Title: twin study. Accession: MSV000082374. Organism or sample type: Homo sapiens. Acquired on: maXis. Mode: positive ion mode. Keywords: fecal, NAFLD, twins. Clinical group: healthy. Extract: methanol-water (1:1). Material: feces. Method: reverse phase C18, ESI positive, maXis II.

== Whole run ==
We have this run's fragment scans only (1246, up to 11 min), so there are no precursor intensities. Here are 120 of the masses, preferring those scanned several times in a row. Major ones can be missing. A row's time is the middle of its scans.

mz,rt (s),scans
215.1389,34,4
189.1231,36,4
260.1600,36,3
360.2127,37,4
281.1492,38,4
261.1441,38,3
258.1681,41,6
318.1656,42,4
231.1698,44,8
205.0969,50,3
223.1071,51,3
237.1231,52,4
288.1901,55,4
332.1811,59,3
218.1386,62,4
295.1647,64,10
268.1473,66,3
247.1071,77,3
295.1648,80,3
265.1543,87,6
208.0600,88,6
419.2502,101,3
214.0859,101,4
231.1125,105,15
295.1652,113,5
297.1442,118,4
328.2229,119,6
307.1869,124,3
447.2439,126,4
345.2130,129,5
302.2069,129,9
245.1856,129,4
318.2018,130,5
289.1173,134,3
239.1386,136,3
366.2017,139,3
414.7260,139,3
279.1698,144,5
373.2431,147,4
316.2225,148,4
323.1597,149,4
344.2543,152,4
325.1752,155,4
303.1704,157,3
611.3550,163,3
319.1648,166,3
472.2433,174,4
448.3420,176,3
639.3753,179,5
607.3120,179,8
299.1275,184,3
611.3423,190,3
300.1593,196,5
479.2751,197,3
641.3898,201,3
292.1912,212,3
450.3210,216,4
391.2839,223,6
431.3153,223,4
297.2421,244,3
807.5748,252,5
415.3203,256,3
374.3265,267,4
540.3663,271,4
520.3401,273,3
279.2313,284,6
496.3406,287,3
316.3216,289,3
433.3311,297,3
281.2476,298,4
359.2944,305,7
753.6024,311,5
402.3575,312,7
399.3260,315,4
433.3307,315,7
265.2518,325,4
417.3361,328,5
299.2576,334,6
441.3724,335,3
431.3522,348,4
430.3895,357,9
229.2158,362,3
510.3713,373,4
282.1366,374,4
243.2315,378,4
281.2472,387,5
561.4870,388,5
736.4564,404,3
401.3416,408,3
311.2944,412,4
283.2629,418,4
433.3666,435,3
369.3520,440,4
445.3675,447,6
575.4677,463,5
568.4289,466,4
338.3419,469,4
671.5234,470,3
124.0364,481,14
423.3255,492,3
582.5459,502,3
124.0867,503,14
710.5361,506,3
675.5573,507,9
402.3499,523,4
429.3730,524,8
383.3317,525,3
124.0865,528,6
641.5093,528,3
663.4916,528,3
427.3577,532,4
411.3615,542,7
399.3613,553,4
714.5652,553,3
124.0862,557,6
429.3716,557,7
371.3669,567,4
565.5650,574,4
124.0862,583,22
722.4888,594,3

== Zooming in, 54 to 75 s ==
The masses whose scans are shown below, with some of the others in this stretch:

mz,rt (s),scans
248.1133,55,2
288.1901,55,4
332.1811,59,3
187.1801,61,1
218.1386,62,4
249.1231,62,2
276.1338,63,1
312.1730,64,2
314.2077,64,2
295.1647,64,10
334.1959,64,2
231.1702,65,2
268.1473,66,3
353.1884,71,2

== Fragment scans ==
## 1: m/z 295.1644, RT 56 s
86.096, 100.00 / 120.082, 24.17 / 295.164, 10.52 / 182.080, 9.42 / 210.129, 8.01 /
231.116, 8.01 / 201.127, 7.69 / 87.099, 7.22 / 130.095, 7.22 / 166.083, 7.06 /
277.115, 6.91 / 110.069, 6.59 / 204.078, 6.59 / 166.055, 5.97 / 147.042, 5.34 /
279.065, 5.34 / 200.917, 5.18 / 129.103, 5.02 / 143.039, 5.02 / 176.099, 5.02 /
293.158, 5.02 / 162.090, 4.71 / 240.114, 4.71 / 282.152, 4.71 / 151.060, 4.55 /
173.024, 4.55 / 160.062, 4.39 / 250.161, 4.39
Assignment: Tentatively H-Leu-Tyr-OH, CC(C)CC(N)C(=O)NC(Cc1ccc(O)cc1)C(=O)O or a related isomer (C15H22N2O4, [M+H]+). Estimated probability 0.58.
Candidates for C15H22N2O4 [M+H]+, with the chance of each:
H-Leu-Tyr-OH, CC(C)CC(N)C(=O)NC(Cc1ccc(O)cc1)C(=O)O (0.23)
Ile-Tyr, CCC(C)C(N)C(=O)NC(Cc1ccc(O)cc1)C(=O)O (0.06)
other (0.71)
Fragment ions:
295.164 = precursor
201.127 = C14H17O+
182.080 = C9H12NO3+
162.090 = C10H12NO+
86.096 = C5H12N+

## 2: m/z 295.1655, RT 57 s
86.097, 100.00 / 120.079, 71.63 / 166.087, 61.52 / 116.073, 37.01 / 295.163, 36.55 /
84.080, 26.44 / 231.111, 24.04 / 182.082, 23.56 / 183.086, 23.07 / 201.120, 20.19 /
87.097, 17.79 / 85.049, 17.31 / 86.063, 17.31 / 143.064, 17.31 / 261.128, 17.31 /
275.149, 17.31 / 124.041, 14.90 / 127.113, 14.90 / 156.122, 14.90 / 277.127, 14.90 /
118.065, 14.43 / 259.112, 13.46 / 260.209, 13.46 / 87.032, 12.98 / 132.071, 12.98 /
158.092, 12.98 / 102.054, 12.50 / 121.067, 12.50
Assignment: Likely formula C15H22N2O4 ([M+H]+, ion C15H23N2O4+).

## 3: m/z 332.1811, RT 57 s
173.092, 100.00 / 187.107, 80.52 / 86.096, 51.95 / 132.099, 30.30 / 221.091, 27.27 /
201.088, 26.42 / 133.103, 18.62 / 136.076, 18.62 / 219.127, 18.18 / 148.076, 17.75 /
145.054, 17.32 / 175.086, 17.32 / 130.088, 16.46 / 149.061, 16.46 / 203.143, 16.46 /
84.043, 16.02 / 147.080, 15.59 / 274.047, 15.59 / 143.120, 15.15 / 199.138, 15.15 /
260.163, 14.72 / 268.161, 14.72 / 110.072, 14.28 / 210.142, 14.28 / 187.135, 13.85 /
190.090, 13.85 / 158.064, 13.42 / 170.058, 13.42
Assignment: Ion formula probably C14H26N3O6+. Estimated probability 0.80.
Candidates for C14H25N3O6 [M+H]+, with the chance of each:
Glu-Ala-Leu, CC(C)CC(NC(=O)C(C)NC(=O)C(N)CCC(=O)O)C(=O)O (0.19)
Ala-Glu-Ile, CCC(C)C(NC(=O)C(CCC(=O)O)NC(=O)C(C)N)C(=O)O (0.10)
Glu-Ala-Ile, CCC(C)C(NC(=O)C(C)NC(=O)C(N)CCC(=O)O)C(=O)O (0.07)
other (0.64)
Fragment ions:
221.091 = C11H13N2O3+
201.088 = C8H13N2O4+
187.135 = C13H17N+•
187.107 = C8H15N2O3+
175.086 = C10H11N2O+
173.092 = C7H13N2O3+
148.076 = C9H10NO+
147.080 = C10H11O+
110.072 = C5H8N3+
86.096 = C5H12N+
84.043 = C4H6NO+

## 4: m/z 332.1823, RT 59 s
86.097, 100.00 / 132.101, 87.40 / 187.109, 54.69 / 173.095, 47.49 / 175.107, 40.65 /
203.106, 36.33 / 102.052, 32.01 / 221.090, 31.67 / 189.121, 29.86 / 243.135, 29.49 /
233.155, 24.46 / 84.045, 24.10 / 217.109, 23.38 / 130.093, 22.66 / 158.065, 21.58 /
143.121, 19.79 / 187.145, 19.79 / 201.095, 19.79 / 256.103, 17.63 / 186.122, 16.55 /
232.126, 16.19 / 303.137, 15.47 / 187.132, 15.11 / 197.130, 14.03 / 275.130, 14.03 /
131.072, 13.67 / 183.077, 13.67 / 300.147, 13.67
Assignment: Ion formula probably C14H26N3O6+. A better scan would help confirm this. Estimated probability 0.80.
Candidates for C14H25N3O6 [M+H]+, with the chance of each:
Ala-Glu-Ile, CCC(C)C(NC(=O)C(CCC(=O)O)NC(=O)C(C)N)C(=O)O (0.10)
Glu-Ala-Leu, CC(C)CC(NC(=O)C(C)NC(=O)C(N)CCC(=O)O)C(=O)O (0.09)
Glu-Ala-Ile, CCC(C)C(NC(=O)C(C)NC(=O)C(N)CCC(=O)O)C(=O)O (0.05)
Ile-Glu-Ala, CCC(C)C(N)C(=O)NC(CCC(=O)O)C(=O)NC(C)C(=O)O (0.05)
other (0.71)
Fragment ions:
243.135 = C14H17N3O+•
221.090 = C11H13N2O3+
217.109 = C13H15NO2+•
203.106 = C13H15O2+
187.132 = C10H19O3+
187.109 = C11H13N3+•
183.077 = C8H11N2O3+
175.107 = C7H15N2O3+
173.095 = C12H13O+
132.101 = C6H14NO2+
131.072 = C9H9N+•
86.097 = C5H12N+

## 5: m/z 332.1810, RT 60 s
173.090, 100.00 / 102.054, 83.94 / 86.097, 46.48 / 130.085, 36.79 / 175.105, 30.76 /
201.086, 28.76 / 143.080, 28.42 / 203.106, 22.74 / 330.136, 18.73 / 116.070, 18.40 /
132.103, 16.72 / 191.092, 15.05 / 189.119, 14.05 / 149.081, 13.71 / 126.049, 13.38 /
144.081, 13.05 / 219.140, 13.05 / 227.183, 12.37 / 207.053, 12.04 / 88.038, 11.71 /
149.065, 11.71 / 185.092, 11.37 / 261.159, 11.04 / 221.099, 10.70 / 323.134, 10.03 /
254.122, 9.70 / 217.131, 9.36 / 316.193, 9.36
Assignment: Ion formula probably C14H26N3O6+. Estimated probability 0.81.
Candidates for C14H25N3O6 [M+H]+, with the chance of each:
Ala-Glu-Ile, CCC(C)C(NC(=O)C(CCC(=O)O)NC(=O)C(C)N)C(=O)O (0.14)
Glu-Ala-Leu, CC(C)CC(NC(=O)C(C)NC(=O)C(N)CCC(=O)O)C(=O)O (0.13)
Glu-Ala-Ile, CCC(C)C(NC(=O)C(C)NC(=O)C(N)CCC(=O)O)C(=O)O (0.06)
Ile-Glu-Ala, CCC(C)C(N)C(=O)NC(CCC(=O)O)C(=O)NC(C)C(=O)O (0.06)
other (0.61)
Fragment ions:
203.106 = C13H15O2+
201.086 = C8H13N2O4+
191.092 = C8H15O5+
185.092 = C8H13N2O3+
173.090 = C7H13N2O3+
149.081 = C6H13O4+
130.085 = C6H12NO2+
116.070 = C5H10NO2+
102.054 = C4H8NO2+
88.038 = C3H6NO2+
86.097 = C5H12N+

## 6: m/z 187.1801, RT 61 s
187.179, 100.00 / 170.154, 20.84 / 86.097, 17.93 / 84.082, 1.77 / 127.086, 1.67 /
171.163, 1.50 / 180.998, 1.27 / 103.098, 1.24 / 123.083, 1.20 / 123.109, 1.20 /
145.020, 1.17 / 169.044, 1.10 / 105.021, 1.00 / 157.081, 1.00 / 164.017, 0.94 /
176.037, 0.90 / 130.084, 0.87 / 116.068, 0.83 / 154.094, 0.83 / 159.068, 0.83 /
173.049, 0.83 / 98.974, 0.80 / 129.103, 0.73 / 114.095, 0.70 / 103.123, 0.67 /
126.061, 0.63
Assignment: Likely formula C10H22N2O ([M+H]+, ion C10H23N2O+). Estimated probability 0.99. Likely class: Carboximidic acids and derivatives.
Candidates for C10H22N2O [M+H]+, with the chance of each:
C5:0 Cadaverine, CCCCC(=O)NCCCCCN (in silico) (0.11)
other (0.89)
Fragment ions:
187.179 = precursor
170.154 = C10H20NO+
86.097 = C5H12N+
84.082 = C5H10N+

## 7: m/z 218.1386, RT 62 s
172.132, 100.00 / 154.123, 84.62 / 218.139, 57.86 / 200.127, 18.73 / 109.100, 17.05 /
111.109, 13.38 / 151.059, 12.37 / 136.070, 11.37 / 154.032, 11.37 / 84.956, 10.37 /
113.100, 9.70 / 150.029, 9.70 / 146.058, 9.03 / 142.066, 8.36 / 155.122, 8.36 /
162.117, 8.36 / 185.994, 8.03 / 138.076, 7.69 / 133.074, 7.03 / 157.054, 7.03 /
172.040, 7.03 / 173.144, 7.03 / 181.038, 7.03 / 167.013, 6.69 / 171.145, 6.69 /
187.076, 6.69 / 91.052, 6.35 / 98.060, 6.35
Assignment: Ion formula C10H20NO4+; adduct and structure open. Estimated probability 0.99.
Fragment ions:
218.139 = precursor
200.127 = C10H18NO3+
172.132 = C9H18NO2+
154.123 = C9H16NO+
138.076 = C4H12NO4+
109.100 = C8H13+
98.060 = C5H8NO+

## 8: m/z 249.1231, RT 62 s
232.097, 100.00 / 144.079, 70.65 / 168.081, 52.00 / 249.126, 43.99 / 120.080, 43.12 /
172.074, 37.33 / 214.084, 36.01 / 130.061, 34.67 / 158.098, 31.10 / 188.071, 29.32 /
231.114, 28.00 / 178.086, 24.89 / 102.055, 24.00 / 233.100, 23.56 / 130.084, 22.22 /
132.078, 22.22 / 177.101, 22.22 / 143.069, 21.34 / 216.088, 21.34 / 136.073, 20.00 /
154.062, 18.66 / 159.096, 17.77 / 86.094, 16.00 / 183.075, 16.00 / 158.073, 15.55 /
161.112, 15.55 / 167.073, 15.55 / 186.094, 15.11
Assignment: Ion formula probably C13H17N2O3+. Estimated probability 0.86.
Fragment ions:
232.097 = C13H14NO3+
216.088 = C12H12N2O2+•
188.071 = C11H10NO2+
183.075 = C8H11N2O3+
178.086 = C10H12NO2+
177.101 = C10H13N2O+
172.074 = C11H10NO+
168.081 = C12H10N+
167.073 = C12H9N+•
158.073 = C11H10O+•
154.062 = C8H10O3+•
144.079 = C10H10N+
143.069 = C7H11O3+
120.080 = C8H10N+
102.055 = C4H8NO2+

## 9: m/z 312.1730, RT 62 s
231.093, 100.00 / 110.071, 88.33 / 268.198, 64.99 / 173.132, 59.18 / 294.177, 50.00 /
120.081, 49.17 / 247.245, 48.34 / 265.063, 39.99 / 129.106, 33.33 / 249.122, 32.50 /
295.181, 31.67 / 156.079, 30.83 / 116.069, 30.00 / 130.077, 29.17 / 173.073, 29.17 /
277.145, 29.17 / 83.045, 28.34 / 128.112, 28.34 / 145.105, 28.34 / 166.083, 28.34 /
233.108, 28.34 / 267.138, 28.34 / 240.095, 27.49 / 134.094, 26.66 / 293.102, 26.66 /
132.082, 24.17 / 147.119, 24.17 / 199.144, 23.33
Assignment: Fragments with one fitting formula: 173.132 C13H17+, 120.081 C8H10N+, 116.069 C5H10NO2+.

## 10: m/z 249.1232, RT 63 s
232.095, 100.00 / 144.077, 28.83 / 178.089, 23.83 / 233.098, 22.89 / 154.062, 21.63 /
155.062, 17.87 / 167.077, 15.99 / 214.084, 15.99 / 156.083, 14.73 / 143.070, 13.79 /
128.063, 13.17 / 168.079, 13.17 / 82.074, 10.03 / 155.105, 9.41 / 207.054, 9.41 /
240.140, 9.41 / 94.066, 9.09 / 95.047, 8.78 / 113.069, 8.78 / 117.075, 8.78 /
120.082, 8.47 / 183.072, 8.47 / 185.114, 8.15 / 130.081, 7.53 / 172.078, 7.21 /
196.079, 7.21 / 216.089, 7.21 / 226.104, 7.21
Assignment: Likely formula C13H16N2O3 ([M+H]+, ion C13H17N2O3+). Estimated probability 0.79.
Fragment ions:
232.095 = C13H14NO3+
214.084 = C13H12NO2+
168.079 = C9H12O3+•
154.062 = C8H10O3+•
143.070 = C7H11O3+
128.063 = C10H8+•
94.066 = C6H8N+

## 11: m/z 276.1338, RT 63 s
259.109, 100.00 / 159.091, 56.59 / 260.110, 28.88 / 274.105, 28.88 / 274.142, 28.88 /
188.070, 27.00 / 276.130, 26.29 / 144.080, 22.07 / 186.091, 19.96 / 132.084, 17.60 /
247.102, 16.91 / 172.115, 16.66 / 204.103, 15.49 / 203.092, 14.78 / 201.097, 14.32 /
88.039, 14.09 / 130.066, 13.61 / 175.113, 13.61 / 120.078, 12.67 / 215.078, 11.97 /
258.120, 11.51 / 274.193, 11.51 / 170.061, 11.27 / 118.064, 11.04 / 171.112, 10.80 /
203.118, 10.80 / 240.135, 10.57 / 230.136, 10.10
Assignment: Likely formula C14H17N3O3 ([M+H]+, ion C14H18N3O3+).

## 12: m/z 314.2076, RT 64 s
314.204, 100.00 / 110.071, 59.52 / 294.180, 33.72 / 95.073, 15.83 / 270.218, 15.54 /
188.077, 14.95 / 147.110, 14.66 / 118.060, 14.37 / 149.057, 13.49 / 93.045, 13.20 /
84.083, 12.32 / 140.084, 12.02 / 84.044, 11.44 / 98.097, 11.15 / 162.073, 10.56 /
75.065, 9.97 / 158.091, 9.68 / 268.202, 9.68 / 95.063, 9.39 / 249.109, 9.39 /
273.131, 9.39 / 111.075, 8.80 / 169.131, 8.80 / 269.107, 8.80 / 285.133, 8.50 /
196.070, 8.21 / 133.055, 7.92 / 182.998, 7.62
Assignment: Ion formula probably C15H28N3O4+. A better scan would help confirm this.

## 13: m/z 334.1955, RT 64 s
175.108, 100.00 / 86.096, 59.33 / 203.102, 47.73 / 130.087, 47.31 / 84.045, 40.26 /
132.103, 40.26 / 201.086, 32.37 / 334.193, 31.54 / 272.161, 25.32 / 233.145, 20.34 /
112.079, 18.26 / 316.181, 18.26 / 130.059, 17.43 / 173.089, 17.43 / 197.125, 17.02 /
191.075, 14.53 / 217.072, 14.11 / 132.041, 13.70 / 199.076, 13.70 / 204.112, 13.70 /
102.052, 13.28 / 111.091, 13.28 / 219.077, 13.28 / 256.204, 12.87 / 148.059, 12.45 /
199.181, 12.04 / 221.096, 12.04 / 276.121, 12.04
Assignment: Fragments with one fitting formula: 132.103 C6H14NO2+, 111.091 C6H11N2+, 86.096 C5H12N+, 84.045 C4H6NO+.

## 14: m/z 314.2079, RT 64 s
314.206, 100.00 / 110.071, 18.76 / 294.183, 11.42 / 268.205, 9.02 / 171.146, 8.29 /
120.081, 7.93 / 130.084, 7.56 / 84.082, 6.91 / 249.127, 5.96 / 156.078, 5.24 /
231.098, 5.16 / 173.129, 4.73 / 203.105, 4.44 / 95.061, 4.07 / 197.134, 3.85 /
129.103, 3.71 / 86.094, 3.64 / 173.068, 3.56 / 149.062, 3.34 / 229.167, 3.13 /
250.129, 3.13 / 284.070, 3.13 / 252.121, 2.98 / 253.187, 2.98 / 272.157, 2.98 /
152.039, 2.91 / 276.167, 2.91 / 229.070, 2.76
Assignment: Ion formula probably C15H28N3O4+. A better scan would help confirm this.

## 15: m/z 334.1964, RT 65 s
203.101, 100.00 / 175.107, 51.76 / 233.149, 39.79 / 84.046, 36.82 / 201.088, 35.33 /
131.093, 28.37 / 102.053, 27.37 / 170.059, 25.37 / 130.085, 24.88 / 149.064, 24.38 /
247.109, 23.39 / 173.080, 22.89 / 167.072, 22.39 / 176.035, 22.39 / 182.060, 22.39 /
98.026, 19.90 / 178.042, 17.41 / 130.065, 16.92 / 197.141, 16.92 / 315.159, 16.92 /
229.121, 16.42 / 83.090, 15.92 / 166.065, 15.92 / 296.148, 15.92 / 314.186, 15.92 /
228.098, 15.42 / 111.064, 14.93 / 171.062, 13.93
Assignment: Ranked ion formulas (unconfirmed): C14H28N3O6+ 0.09. Fragments with one fitting formula: 130.065 C9H8N+.

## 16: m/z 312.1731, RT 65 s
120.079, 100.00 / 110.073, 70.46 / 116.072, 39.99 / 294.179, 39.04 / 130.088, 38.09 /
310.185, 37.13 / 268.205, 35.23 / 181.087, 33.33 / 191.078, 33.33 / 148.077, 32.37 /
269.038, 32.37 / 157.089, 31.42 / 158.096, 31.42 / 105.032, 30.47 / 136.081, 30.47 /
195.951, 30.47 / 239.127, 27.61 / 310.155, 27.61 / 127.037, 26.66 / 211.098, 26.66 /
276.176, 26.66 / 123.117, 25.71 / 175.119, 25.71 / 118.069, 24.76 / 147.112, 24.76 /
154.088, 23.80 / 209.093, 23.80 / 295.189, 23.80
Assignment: Fragments with one fitting formula: 158.096 C11H12N+, 123.117 C9H15+.

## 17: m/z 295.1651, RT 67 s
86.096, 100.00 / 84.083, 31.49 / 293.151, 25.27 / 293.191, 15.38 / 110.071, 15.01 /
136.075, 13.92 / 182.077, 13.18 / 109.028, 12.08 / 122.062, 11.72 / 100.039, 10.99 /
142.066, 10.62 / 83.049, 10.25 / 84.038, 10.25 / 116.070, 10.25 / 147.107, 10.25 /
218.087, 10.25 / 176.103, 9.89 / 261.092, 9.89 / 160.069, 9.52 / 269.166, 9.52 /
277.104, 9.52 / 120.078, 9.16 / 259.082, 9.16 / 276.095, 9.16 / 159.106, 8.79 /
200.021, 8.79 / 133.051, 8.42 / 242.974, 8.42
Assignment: Likely formula C15H22N2O4 ([M+H]+, ion C15H23N2O4+). Estimated probability 0.78.
Candidates for C15H22N2O4 [M+H]+, with the chance of each:
H-Leu-Tyr-OH, CC(C)CC(N)C(=O)NC(Cc1ccc(O)cc1)C(=O)O (0.14)
Ile-Tyr, CCC(C)C(N)C(=O)NC(Cc1ccc(O)cc1)C(=O)O (0.07)
other (0.79)
Fragment ions:
136.075 = C8H10NO+
116.070 = C5H10NO2+
109.028 = C6H5O2+
100.039 = C4H6NO2+
86.096 = C5H12N+
83.049 = C5H7O+

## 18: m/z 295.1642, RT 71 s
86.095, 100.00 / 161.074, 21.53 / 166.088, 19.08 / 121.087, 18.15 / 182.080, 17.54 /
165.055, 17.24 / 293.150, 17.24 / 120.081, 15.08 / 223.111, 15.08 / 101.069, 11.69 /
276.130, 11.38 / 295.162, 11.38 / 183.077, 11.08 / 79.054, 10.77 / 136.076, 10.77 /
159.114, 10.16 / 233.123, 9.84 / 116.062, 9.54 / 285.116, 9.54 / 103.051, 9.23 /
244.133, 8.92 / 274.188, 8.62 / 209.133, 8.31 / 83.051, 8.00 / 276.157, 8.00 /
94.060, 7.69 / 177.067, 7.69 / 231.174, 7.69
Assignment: Ion formula probably C15H23N2O4+. Estimated probability 0.58.
Candidates for C15H22N2O4 [M+H]+, with the chance of each:
H-Leu-Tyr-OH, CC(C)CC(N)C(=O)NC(Cc1ccc(O)cc1)C(=O)O (0.16)
Ile-Tyr, CCC(C)C(N)C(=O)NC(Cc1ccc(O)cc1)C(=O)O (0.09)
other (0.75)
Fragment ions:
295.162 = precursor
183.077 = C8H11N2O3+
182.080 = C9H12NO3+
165.055 = C9H9O3+
136.076 = C8H10NO+
120.081 = C8H10N+
86.095 = C5H12N+
79.054 = C6H7+

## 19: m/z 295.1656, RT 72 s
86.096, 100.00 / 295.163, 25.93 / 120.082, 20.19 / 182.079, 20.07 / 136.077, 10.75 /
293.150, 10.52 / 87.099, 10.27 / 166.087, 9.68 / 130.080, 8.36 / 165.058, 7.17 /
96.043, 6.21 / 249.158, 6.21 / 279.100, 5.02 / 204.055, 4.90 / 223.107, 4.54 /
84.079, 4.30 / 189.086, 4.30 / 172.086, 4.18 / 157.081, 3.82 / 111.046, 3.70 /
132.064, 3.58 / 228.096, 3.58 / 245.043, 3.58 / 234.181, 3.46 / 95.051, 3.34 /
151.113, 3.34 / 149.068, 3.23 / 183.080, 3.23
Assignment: Tentatively H-Leu-Tyr-OH, CC(C)CC(N)C(=O)NC(Cc1ccc(O)cc1)C(=O)O or a related isomer (C15H22N2O4, [M+H]+). A better scan would help confirm this. Estimated probability 0.53.
Candidates for C15H22N2O4 [M+H]+, with the chance of each:
H-Leu-Tyr-OH, CC(C)CC(N)C(=O)NC(Cc1ccc(O)cc1)C(=O)O (0.31)
Ile-Tyr, CCC(C)C(N)C(=O)NC(Cc1ccc(O)cc1)C(=O)O (0.10)
other (0.59)
Fragment ions:
295.163 = precursor
249.158 = C14H21N2O2+
223.107 = C11H15N2O3+
189.086 = C7H13N2O4+
96.043 = C5H6NO+
86.096 = C5H12N+

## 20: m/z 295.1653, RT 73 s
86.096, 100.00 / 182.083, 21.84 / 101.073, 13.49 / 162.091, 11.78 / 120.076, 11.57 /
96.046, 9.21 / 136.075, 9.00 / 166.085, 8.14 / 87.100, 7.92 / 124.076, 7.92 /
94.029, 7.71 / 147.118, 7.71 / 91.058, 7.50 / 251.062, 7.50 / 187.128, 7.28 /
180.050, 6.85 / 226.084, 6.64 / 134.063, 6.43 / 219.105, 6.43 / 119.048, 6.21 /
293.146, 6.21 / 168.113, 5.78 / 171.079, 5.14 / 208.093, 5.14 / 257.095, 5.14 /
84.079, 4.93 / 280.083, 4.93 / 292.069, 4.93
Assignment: Tentatively H-Leu-Tyr-OH, CC(C)CC(N)C(=O)NC(Cc1ccc(O)cc1)C(=O)O or a related isomer (C15H22N2O4, [M+H]+). Estimated probability 0.56. Likely class: Carboxylic acids and derivatives.
Candidates for C15H22N2O4 [M+H]+, with the chance of each:
H-Leu-Tyr-OH, CC(C)CC(N)C(=O)NC(Cc1ccc(O)cc1)C(=O)O (0.38)
Ile-Tyr, CCC(C)C(N)C(=O)NC(Cc1ccc(O)cc1)C(=O)O (0.12)
other (0.50)
Fragment ions:
182.083 = C12H10N2+•
171.079 = C12H11O+
166.085 = C9H12NO2+
162.091 = C10H12NO+
136.075 = C8H10NO+
124.076 = C7H10NO+
119.048 = C8H7O+
94.029 = C5H4NO+
86.096 = C5H12N+

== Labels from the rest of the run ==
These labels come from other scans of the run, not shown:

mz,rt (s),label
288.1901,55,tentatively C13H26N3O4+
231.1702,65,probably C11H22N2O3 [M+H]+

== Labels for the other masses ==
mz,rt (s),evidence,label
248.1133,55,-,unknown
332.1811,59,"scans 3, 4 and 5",tentatively C14H26N3O6+
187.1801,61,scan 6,probably C10H22N2O [M+H]+
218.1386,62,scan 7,C10H20NO4+
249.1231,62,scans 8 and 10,probably C13H16N2O3 [M+H]+
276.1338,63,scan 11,probably C14H17N3O3 [M+H]+
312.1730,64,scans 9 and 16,unknown
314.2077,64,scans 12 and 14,tentatively C15H28N3O4+
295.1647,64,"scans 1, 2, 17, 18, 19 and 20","tentatively H-Leu-Tyr-OH or an isomer, C15H22N2O4 [M+H]+"
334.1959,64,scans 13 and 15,unknown
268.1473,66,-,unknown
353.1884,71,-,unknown